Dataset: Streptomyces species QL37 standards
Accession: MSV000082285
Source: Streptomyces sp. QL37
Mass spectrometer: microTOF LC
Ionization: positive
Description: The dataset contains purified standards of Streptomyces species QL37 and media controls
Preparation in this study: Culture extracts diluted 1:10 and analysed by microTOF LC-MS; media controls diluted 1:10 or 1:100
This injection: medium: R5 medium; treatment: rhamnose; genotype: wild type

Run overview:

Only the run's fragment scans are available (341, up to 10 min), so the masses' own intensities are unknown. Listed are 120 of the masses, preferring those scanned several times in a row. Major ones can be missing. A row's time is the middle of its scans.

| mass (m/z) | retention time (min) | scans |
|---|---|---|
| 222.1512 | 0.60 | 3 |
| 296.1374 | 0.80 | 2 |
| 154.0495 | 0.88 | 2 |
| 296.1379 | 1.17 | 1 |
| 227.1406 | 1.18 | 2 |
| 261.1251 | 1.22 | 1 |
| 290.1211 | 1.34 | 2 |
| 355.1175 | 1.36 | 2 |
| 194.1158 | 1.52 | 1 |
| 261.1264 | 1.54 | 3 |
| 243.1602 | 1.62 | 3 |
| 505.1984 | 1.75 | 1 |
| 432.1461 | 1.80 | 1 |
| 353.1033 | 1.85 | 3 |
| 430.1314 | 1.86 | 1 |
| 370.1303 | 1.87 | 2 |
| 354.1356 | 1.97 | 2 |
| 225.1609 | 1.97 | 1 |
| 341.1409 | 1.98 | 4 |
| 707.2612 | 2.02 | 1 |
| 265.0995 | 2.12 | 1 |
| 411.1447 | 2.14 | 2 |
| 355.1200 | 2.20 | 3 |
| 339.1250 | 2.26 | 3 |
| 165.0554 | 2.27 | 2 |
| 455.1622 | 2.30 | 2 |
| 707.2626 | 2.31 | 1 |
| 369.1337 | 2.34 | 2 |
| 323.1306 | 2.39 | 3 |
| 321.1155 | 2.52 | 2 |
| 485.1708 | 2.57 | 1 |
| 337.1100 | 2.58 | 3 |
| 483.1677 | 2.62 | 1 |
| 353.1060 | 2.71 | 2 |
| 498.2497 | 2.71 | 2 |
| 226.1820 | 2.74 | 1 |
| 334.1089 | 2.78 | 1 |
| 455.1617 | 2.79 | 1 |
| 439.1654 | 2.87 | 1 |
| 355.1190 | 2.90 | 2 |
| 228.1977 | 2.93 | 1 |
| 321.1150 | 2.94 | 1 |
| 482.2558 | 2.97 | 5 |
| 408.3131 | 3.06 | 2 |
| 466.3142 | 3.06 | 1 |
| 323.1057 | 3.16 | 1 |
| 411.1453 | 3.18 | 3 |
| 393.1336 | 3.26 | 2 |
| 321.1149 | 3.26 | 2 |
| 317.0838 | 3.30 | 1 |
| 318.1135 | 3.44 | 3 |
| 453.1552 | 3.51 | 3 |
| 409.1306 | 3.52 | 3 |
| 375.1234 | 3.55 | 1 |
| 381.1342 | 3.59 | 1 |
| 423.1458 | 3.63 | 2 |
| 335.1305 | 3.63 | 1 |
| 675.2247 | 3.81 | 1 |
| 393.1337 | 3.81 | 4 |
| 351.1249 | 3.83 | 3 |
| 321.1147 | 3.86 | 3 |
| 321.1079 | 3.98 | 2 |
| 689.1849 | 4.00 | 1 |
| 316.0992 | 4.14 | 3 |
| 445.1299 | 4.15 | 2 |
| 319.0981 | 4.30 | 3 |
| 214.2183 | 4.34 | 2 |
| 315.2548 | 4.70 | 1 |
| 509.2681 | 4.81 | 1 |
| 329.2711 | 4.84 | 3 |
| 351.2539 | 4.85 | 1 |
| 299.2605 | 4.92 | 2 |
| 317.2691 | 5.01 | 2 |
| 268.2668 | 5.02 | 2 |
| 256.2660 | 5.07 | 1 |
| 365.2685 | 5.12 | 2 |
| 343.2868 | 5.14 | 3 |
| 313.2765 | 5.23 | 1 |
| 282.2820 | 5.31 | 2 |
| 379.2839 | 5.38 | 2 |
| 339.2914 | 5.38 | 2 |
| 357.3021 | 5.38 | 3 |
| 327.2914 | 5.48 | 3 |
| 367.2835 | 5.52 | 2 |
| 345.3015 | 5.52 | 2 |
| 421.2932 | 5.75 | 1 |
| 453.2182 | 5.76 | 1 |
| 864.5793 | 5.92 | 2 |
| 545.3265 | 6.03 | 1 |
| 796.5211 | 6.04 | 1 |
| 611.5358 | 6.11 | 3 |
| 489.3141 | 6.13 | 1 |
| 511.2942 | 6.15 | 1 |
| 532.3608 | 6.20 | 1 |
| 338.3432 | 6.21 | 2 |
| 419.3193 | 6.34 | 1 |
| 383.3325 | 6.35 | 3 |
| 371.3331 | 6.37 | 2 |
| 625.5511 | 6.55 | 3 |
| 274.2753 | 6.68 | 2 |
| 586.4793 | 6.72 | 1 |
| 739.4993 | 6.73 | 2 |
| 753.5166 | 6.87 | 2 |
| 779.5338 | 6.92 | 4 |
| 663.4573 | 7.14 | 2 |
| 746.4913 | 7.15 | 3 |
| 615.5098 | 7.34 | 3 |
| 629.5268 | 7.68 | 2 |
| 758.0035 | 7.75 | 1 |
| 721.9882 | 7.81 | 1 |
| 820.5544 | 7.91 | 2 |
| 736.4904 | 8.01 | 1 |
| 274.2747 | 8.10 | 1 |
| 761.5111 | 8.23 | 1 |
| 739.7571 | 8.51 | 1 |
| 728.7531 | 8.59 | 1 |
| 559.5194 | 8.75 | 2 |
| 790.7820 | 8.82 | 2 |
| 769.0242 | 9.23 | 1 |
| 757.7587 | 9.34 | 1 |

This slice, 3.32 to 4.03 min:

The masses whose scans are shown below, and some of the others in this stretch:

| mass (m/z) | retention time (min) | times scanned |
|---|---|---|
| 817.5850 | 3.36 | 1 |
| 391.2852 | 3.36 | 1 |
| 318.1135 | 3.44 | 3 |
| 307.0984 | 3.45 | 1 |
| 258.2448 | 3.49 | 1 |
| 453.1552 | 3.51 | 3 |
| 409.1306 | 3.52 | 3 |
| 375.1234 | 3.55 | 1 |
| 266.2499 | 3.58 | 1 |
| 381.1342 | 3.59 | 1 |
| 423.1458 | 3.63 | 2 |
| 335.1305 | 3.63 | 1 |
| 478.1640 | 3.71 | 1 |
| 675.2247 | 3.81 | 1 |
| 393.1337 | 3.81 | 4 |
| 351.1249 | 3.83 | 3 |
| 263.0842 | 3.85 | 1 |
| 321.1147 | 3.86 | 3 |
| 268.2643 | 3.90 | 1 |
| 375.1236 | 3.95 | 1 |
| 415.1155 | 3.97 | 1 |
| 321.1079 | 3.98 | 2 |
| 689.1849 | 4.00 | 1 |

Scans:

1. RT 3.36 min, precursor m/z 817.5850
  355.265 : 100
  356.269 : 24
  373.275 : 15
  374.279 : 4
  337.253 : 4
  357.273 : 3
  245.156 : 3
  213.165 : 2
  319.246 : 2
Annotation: Ion formula C48H81O10+; adduct and structure open. Confidence 1.00. Class: Steroids and steroid derivatives.
Peaks:
- 337.253 C24H33O+
- 355.265 C24H35O2+
- 373.275 C24H37O3+

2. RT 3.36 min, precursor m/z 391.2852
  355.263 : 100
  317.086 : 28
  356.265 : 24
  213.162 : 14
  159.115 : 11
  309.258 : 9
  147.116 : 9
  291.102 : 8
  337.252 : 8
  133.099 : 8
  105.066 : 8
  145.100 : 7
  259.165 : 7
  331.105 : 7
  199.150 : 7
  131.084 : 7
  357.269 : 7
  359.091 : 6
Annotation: C24H39O4+; most likely C24H38O4 as [M+H]+. No structure assigned. Confidence 0.72. Class: Steroids and steroid derivatives.
Peaks:
- 131.084 C10H11+
- 145.100 C11H13+
- 147.116 C11H15+
- 159.115 C12H15+
- 199.150 C15H19+
- 213.162 C16H21+
- 309.258 C23H33+
- 337.252 C24H33O+ loss of 3 H2O
- 355.263 C24H35O2+ loss of 2 H2O

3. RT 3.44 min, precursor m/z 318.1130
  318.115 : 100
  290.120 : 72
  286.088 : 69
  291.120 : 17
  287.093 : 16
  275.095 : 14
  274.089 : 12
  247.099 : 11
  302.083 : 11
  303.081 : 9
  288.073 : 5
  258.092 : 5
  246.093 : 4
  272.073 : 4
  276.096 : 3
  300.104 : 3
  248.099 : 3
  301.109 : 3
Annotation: C20H16NO3+; most likely C20H15NO3 as [M+H]+. No structure assigned. Confidence 0.78.
Peaks:
- 246.093 C17H12NO+ loss of C3H4O2
- 258.092 C18H12NO+ loss of C2H4O2
- 272.073 C18H10NO2+ loss of C2H6O
- 274.089 C18H12NO2+ loss of C2H4O
- 286.088 C19H12NO2+ loss of CH4O
- 290.120 C19H16NO2+ loss of CO
- 300.104 C20H14NO2+ loss of H2O
- 302.083 C19H12NO3+ loss of CH4
- 318.115 C20H16NO3+ precursor

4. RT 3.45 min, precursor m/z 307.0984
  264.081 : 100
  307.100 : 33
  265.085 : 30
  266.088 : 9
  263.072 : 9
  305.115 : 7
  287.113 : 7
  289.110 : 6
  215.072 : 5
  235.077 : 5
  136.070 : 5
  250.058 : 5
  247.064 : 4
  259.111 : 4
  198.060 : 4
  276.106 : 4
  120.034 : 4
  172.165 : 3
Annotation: Ion formula probably C19H15O4+. Possibly formed in the source. Confidence 0.80.
Peaks:
- 215.072 C13H11O3+ loss of C6H4O
- 235.077 C16H11O2+ loss of C3H4O2
- 263.072 C17H11O3+ loss of C2H4O

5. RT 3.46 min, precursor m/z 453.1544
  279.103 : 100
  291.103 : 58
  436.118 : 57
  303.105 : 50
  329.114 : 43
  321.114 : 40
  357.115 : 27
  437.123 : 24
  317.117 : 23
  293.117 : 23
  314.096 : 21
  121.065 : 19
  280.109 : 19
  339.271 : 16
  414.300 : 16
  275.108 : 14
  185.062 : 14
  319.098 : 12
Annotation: Ion formula probably C25H25O8+. Confidence 0.83.
Peaks:
- 121.065 C8H9O+
- 275.108 C19H15O2+
- 279.103 C18H15O3+
- 291.103 C19H15O3+
- 293.117 C19H17O3+
- 317.117 C21H17O3+
- 319.098 C20H15O4+
- 321.114 C20H17O4+
- 329.114 C22H17O3+
- 357.115 C23H17O4+

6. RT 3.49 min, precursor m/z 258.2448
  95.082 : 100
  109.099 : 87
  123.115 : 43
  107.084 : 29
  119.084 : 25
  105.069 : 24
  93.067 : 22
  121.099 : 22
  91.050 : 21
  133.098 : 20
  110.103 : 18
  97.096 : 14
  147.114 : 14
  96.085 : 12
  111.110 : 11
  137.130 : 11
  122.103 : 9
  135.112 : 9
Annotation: Ion formula probably C15H32NO2+. Some main peaks are unassigned, so the spectrum may be mixed.

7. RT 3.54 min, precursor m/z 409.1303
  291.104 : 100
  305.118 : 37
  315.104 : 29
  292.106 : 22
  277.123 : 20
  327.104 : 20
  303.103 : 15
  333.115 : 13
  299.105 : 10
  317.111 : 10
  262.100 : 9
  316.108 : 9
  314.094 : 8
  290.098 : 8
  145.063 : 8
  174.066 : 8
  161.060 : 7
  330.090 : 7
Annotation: C23H21O7+; most likely C23H20O7 as [M+H]+. No structure assigned. Confidence 0.80.
Peaks:
- 161.060 C10H9O2+
- 277.123 C19H17O2+
- 291.104 C19H15O3+
- 299.105 C21H15O2+
- 303.103 C20H15O3+
- 305.118 C20H17O3+
- 315.104 C21H15O3+ loss of C2H6O4
- 327.104 C22H15O3+
- 333.115 C21H17O4+ loss of C2H4O3

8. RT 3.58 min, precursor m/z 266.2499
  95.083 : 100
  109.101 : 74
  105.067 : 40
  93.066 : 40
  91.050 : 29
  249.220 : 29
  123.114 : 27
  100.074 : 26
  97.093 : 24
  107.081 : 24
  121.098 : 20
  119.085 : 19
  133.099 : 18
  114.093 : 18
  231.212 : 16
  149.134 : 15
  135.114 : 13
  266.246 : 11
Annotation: Ion formula C17H32NO+; adduct and structure open. Some main peaks are unassigned, so the spectrum may be mixed.

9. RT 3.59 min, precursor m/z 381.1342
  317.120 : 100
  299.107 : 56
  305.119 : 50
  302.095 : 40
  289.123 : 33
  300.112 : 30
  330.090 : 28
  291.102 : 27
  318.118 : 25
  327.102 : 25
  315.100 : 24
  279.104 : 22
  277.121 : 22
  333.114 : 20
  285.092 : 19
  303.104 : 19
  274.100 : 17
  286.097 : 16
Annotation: C22H21O6+; most likely C22H20O6 as [M+H]+. No structure assigned. Confidence 0.83.
Peaks:
- 277.121 C19H17O2+
- 279.104 C18H15O3+
- 285.092 C20H13O2+
- 289.123 C20H17O2+ loss of C2H4O4
- 291.102 C19H15O3+ loss of C3H6O3
- 299.107 C21H15O2+
- 303.104 C20H15O3+ loss of C2H6O3
- 305.119 C20H17O3+ loss of C2H4O3
- 315.100 C21H15O3+
- 317.120 C21H17O3+ loss of CH2O2 + H2O
- 327.102 C22H15O3+ loss of 3 H2O
- 333.114 C21H17O4+ loss of CH4O2

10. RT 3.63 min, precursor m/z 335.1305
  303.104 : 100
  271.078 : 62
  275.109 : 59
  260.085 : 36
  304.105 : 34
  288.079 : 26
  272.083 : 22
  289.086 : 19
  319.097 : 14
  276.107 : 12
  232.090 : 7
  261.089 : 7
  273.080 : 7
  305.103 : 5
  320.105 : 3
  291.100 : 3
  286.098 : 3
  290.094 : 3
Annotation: C21H19O4+; most likely C21H18O4 as [M+H]+. No structure assigned. Confidence 0.78.
Peaks:
- 271.078 C19H11O2+
- 275.109 C19H15O2+ loss of C2H4O2
- 289.086 C19H13O3+ loss of C2H6O
- 303.104 C20H15O3+ loss of CH4O
- 319.097 C20H15O4+ loss of CH4

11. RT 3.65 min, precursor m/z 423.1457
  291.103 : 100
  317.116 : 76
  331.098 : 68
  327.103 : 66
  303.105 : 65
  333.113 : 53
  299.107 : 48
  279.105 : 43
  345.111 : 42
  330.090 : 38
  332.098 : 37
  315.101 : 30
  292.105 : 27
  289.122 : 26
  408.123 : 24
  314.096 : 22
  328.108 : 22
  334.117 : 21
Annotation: C24H23O7+; most likely C24H22O7 as [M+H]+. No structure assigned. Confidence 0.73.
Peaks:
- 289.122 C20H17O2+
- 291.103 C19H15O3+
- 299.107 C21H15O2+
- 303.105 C20H15O3+
- 315.101 C21H15O3+
- 317.116 C21H17O3+
- 327.103 C22H15O3+
- 331.098 C21H15O4+ loss of C3H8O3
- 333.113 C21H17O4+ loss of C3H6O3
- 345.111 C22H17O4+ loss of C2H6O3

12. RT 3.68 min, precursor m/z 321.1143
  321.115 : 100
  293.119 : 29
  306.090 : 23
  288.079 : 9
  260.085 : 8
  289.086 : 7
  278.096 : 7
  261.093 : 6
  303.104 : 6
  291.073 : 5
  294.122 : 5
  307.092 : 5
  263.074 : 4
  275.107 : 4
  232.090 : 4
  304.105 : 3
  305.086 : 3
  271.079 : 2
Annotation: Ion formula probably C20H17O4+. Confidence 0.50.
Peaks:
- 261.093 C18H13O2+ loss of C2H4O2
- 275.107 C19H15O2+ loss of CH2O2
- 289.086 C19H13O3+ loss of CH4O
- 293.119 C19H17O3+ loss of CO
- 303.104 C20H15O3+ loss of H2O
- 321.115 C20H17O4+ precursor

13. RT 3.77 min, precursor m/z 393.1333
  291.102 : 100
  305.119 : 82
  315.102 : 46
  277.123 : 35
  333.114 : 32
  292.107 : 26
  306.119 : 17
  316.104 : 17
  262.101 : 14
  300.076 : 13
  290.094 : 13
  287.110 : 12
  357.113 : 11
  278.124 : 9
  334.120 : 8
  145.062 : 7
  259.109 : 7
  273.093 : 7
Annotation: Ion formula probably C23H21O6+. Confidence 0.77.
Peaks:
- 259.109 C19H15O+
- 273.093 C19H13O2+
- 277.123 C19H17O2+
- 291.102 C19H15O3+
- 305.119 C20H17O3+ loss of C3H4O3
- 315.102 C21H15O3+ loss of C2H6O3
- 333.114 C21H17O4+ loss of C2H4O2
- 357.113 C23H17O4+ loss of 2 H2O

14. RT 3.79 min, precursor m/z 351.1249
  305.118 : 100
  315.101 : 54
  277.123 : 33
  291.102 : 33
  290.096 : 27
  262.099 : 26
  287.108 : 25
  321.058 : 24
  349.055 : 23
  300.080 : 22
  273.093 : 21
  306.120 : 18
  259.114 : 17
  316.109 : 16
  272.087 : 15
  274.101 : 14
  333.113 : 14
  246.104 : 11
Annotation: C21H19O5+; most likely C21H18O5 as [M+H]+. No structure assigned. Confidence 0.85.
Peaks:
- 259.114 C19H15O+ loss of C2H4O4
- 273.093 C19H13O2+ loss of C2H6O3
- 277.123 C19H17O2+ loss of C2H2O3
- 287.108 C20H15O2+ loss of CH2O2 + H2O
- 291.102 C19H15O3+ loss of C2H4O2
- 305.118 C20H17O3+ loss of CH2O2
- 315.101 C21H15O3+ loss of 2 H2O
- 333.113 C21H17O4+ loss of H2O

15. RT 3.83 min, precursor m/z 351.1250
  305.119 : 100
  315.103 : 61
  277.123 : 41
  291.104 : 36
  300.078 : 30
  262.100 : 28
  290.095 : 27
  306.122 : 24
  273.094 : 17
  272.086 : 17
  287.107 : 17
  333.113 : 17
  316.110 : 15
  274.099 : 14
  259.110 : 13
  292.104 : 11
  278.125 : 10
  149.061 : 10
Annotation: C21H19O5+; most likely C21H18O5 as [M+H]+. No structure assigned. Confidence 0.86.
Peaks:
- 149.061 C9H9O2+
- 259.110 C19H15O+ loss of C2H4O4
- 273.094 C19H13O2+ loss of C2H6O3
- 277.123 C19H17O2+ loss of C2H2O3
- 287.107 C20H15O2+ loss of CH2O2 + H2O
- 291.104 C19H15O3+ loss of C2H4O2
- 305.119 C20H17O3+ loss of CH2O2
- 315.103 C21H15O3+ loss of 2 H2O
- 333.113 C21H17O4+ loss of H2O

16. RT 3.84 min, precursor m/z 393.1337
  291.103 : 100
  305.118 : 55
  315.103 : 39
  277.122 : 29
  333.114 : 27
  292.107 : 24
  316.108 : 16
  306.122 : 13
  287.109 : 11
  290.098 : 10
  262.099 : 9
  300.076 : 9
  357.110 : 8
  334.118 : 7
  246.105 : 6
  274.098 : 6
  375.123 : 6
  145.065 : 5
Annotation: Ion formula probably C23H21O6+. Confidence 0.77.
Peaks:
- 145.065 C10H9O+
- 277.122 C19H17O2+
- 287.109 C20H15O2+
- 291.103 C19H15O3+
- 305.118 C20H17O3+ loss of C3H4O3
- 315.103 C21H15O3+ loss of C2H6O3
- 333.114 C21H17O4+ loss of C2H4O2
- 357.110 C23H17O4+ loss of 2 H2O
- 375.123 C23H19O5+ loss of H2O

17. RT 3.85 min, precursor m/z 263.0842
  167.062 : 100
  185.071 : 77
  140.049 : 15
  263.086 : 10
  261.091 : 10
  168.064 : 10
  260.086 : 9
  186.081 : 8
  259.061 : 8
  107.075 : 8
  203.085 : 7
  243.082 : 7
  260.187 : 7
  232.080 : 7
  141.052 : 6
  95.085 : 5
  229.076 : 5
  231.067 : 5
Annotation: [M+H]+ of C16H10N2O2; best candidate, uncertain: furan-2-yl(9H-pyrido[3,4-b]indol-1-yl)methanone, O=C(c1ccco1)c1nccc2c1[nH]c1ccccc12. Confidence 0.61.
Peaks:
- 140.049 C10H6N+
- 167.062 C11H7N2+ loss of C5H4O2
Ranked candidates for C16H10N2O2 [M+H]+:
- 0.61 furan-2-yl(9H-pyrido[3,4-b]indol-1-yl)methanone, O=C(c1ccco1)c1nccc2c1[nH]c1ccccc12
- 0.03 furan-2-yl(pyrrolo[1,2-a]quinoxalin-4-yl)methanone, O=C(c1ccco1)c1nc2ccccc2n2cccc12
- 0.36 something else

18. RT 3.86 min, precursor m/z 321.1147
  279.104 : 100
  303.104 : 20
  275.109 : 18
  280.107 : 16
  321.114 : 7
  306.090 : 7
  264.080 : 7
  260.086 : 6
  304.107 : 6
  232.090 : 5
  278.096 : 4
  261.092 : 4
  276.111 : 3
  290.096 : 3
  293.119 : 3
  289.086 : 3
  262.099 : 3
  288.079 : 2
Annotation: Ion formula probably C20H17O4+. Confidence 0.77.
Peaks:
- 275.109 C19H15O2+ loss of CH2O2
- 279.104 C18H15O3+ loss of C2H2O
- 303.104 C20H15O3+ loss of H2O
- 321.114 C20H17O4+ precursor

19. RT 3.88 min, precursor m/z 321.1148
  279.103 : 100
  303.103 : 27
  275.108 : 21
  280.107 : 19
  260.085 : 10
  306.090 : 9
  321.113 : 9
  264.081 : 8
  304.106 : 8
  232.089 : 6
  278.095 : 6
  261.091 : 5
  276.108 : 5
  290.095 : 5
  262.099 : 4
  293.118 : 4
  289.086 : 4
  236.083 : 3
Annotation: Ion formula probably C20H17O4+. Confidence 0.77.
Peaks:
- 261.091 C18H13O2+ loss of C2H4O2
- 275.108 C19H15O2+ loss of CH2O2
- 279.103 C18H15O3+ loss of C2H2O
- 293.118 C19H17O3+ loss of CO
- 303.103 C20H15O3+ loss of H2O
- 321.113 C20H17O4+ precursor

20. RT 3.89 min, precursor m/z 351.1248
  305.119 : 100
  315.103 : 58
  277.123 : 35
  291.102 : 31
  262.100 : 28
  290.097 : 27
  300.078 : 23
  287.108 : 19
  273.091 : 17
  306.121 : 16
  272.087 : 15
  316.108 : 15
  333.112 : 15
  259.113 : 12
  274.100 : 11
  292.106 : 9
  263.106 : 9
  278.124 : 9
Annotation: C21H19O5+; most likely C21H18O5 as [M+H]+. No structure assigned. Confidence 0.86.
Peaks:
- 259.113 C19H15O+ loss of C2H4O4
- 273.091 C19H13O2+ loss of C2H6O3
- 277.123 C19H17O2+ loss of C2H2O3
- 287.108 C20H15O2+ loss of CH2O2 + H2O
- 291.102 C19H15O3+ loss of C2H4O2
- 305.119 C20H17O3+ loss of CH2O2
- 315.103 C21H15O3+ loss of 2 H2O
- 333.112 C21H17O4+ loss of H2O

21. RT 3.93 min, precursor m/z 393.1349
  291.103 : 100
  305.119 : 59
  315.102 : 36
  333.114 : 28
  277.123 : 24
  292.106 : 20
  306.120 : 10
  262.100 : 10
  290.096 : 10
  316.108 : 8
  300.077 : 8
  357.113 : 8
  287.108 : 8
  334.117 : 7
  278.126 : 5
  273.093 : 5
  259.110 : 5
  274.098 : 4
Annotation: Ion formula probably C23H21O6+. Confidence 0.77.
Peaks:
- 259.110 C19H15O+
- 273.093 C19H13O2+
- 277.123 C19H17O2+
- 287.108 C20H15O2+
- 291.103 C19H15O3+
- 305.119 C20H17O3+ loss of C3H4O3
- 315.102 C21H15O3+ loss of C2H6O3
- 333.114 C21H17O4+ loss of C2H4O2
- 357.113 C23H17O4+ loss of 2 H2O

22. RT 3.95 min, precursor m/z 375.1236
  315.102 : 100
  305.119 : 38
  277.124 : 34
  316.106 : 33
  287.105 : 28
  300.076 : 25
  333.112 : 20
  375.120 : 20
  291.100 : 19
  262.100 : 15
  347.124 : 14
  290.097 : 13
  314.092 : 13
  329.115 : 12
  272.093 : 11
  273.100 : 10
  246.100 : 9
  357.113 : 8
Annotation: Ion formula probably C23H19O5+. Confidence 0.73.
Peaks:
- 277.124 C19H17O2+ loss of C4H2O3
- 287.105 C20H15O2+ loss of C3H4O3
- 291.100 C19H15O3+ loss of C4H4O2
- 305.119 C20H17O3+ loss of C3H2O2
- 315.102 C21H15O3+ loss of C2H4O2
- 329.115 C22H17O3+ loss of CH2O2
- 333.112 C21H17O4+ loss of C2H2O
- 347.124 C22H19O4+ loss of CO
- 357.113 C23H17O4+ loss of H2O
- 375.120 C23H19O5+ precursor

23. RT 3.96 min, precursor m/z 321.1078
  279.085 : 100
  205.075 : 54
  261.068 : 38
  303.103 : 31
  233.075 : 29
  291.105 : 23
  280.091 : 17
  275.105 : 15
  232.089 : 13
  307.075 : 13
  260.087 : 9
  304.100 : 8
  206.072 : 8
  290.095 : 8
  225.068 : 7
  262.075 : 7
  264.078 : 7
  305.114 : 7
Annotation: Ion formula probably C20H15O4+. What was isolated is the M+2 isotope of that ion.

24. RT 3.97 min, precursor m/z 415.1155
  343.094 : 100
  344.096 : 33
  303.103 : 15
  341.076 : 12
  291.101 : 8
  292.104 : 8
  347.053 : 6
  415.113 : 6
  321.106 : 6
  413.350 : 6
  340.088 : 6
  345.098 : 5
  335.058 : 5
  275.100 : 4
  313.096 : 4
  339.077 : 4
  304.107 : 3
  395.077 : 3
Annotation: Ion formula probably C23H20NaO6+. Another ion of the same compound would help confirm this. Confidence 0.71.
Peaks:
- 303.103 C20H15O3+
- 335.058 C19H11O6+ loss of C4H9Na
- 341.076 C20H14NaO4+ loss of C3H6O2
- 347.053 C18H12NaO6+ loss of C5H8
- 415.113 C23H20NaO6+ precursor

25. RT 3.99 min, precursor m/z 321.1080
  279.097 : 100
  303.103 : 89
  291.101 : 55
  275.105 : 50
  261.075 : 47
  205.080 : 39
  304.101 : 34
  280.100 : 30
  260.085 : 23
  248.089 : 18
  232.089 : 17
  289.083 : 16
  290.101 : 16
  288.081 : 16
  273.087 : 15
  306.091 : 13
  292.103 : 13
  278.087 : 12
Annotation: Likely metal adduct ion. Confidence 0.61.

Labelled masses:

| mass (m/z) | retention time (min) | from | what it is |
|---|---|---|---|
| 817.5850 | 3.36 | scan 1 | C48H81O10+ |
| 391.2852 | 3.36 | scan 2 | probably C24H38O4 [M+H]+ |
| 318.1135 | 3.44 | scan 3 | probably C20H15NO3 [M+H]+ |
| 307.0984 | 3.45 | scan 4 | tentatively C19H15O4+ |
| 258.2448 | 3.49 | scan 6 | tentatively C15H32NO2+ (the spectrum may be mixed) |
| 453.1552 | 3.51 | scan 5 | tentatively C25H25O8+ |
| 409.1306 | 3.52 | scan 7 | probably C23H20O7 [M+H]+ |
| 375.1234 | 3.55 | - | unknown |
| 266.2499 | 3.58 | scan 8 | probably C17H32NO+ (the spectrum may be mixed) |
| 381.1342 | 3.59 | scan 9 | probably C22H20O6 [M+H]+ |
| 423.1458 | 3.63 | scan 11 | probably C24H22O7 [M+H]+ |
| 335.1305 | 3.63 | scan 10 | probably C21H18O4 [M+H]+ |
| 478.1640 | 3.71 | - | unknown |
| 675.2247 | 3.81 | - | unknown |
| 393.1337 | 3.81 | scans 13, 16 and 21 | tentatively C23H21O6+ |
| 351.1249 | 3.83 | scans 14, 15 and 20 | probably C21H18O5 [M+H]+ |
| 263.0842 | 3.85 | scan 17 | tentatively furan-2-yl(9H-pyrido[3,4-b]indol-1-yl)methanone, C16H10N2O2 [M+H]+ |
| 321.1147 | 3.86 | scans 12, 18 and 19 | tentatively C20H17O4+ |
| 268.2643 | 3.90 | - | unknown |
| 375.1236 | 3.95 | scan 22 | tentatively C23H19O5+ |
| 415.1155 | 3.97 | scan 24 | tentatively C23H20NaO6+ |
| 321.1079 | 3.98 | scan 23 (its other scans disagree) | perhaps an isotope peak of C20H15O4+ |
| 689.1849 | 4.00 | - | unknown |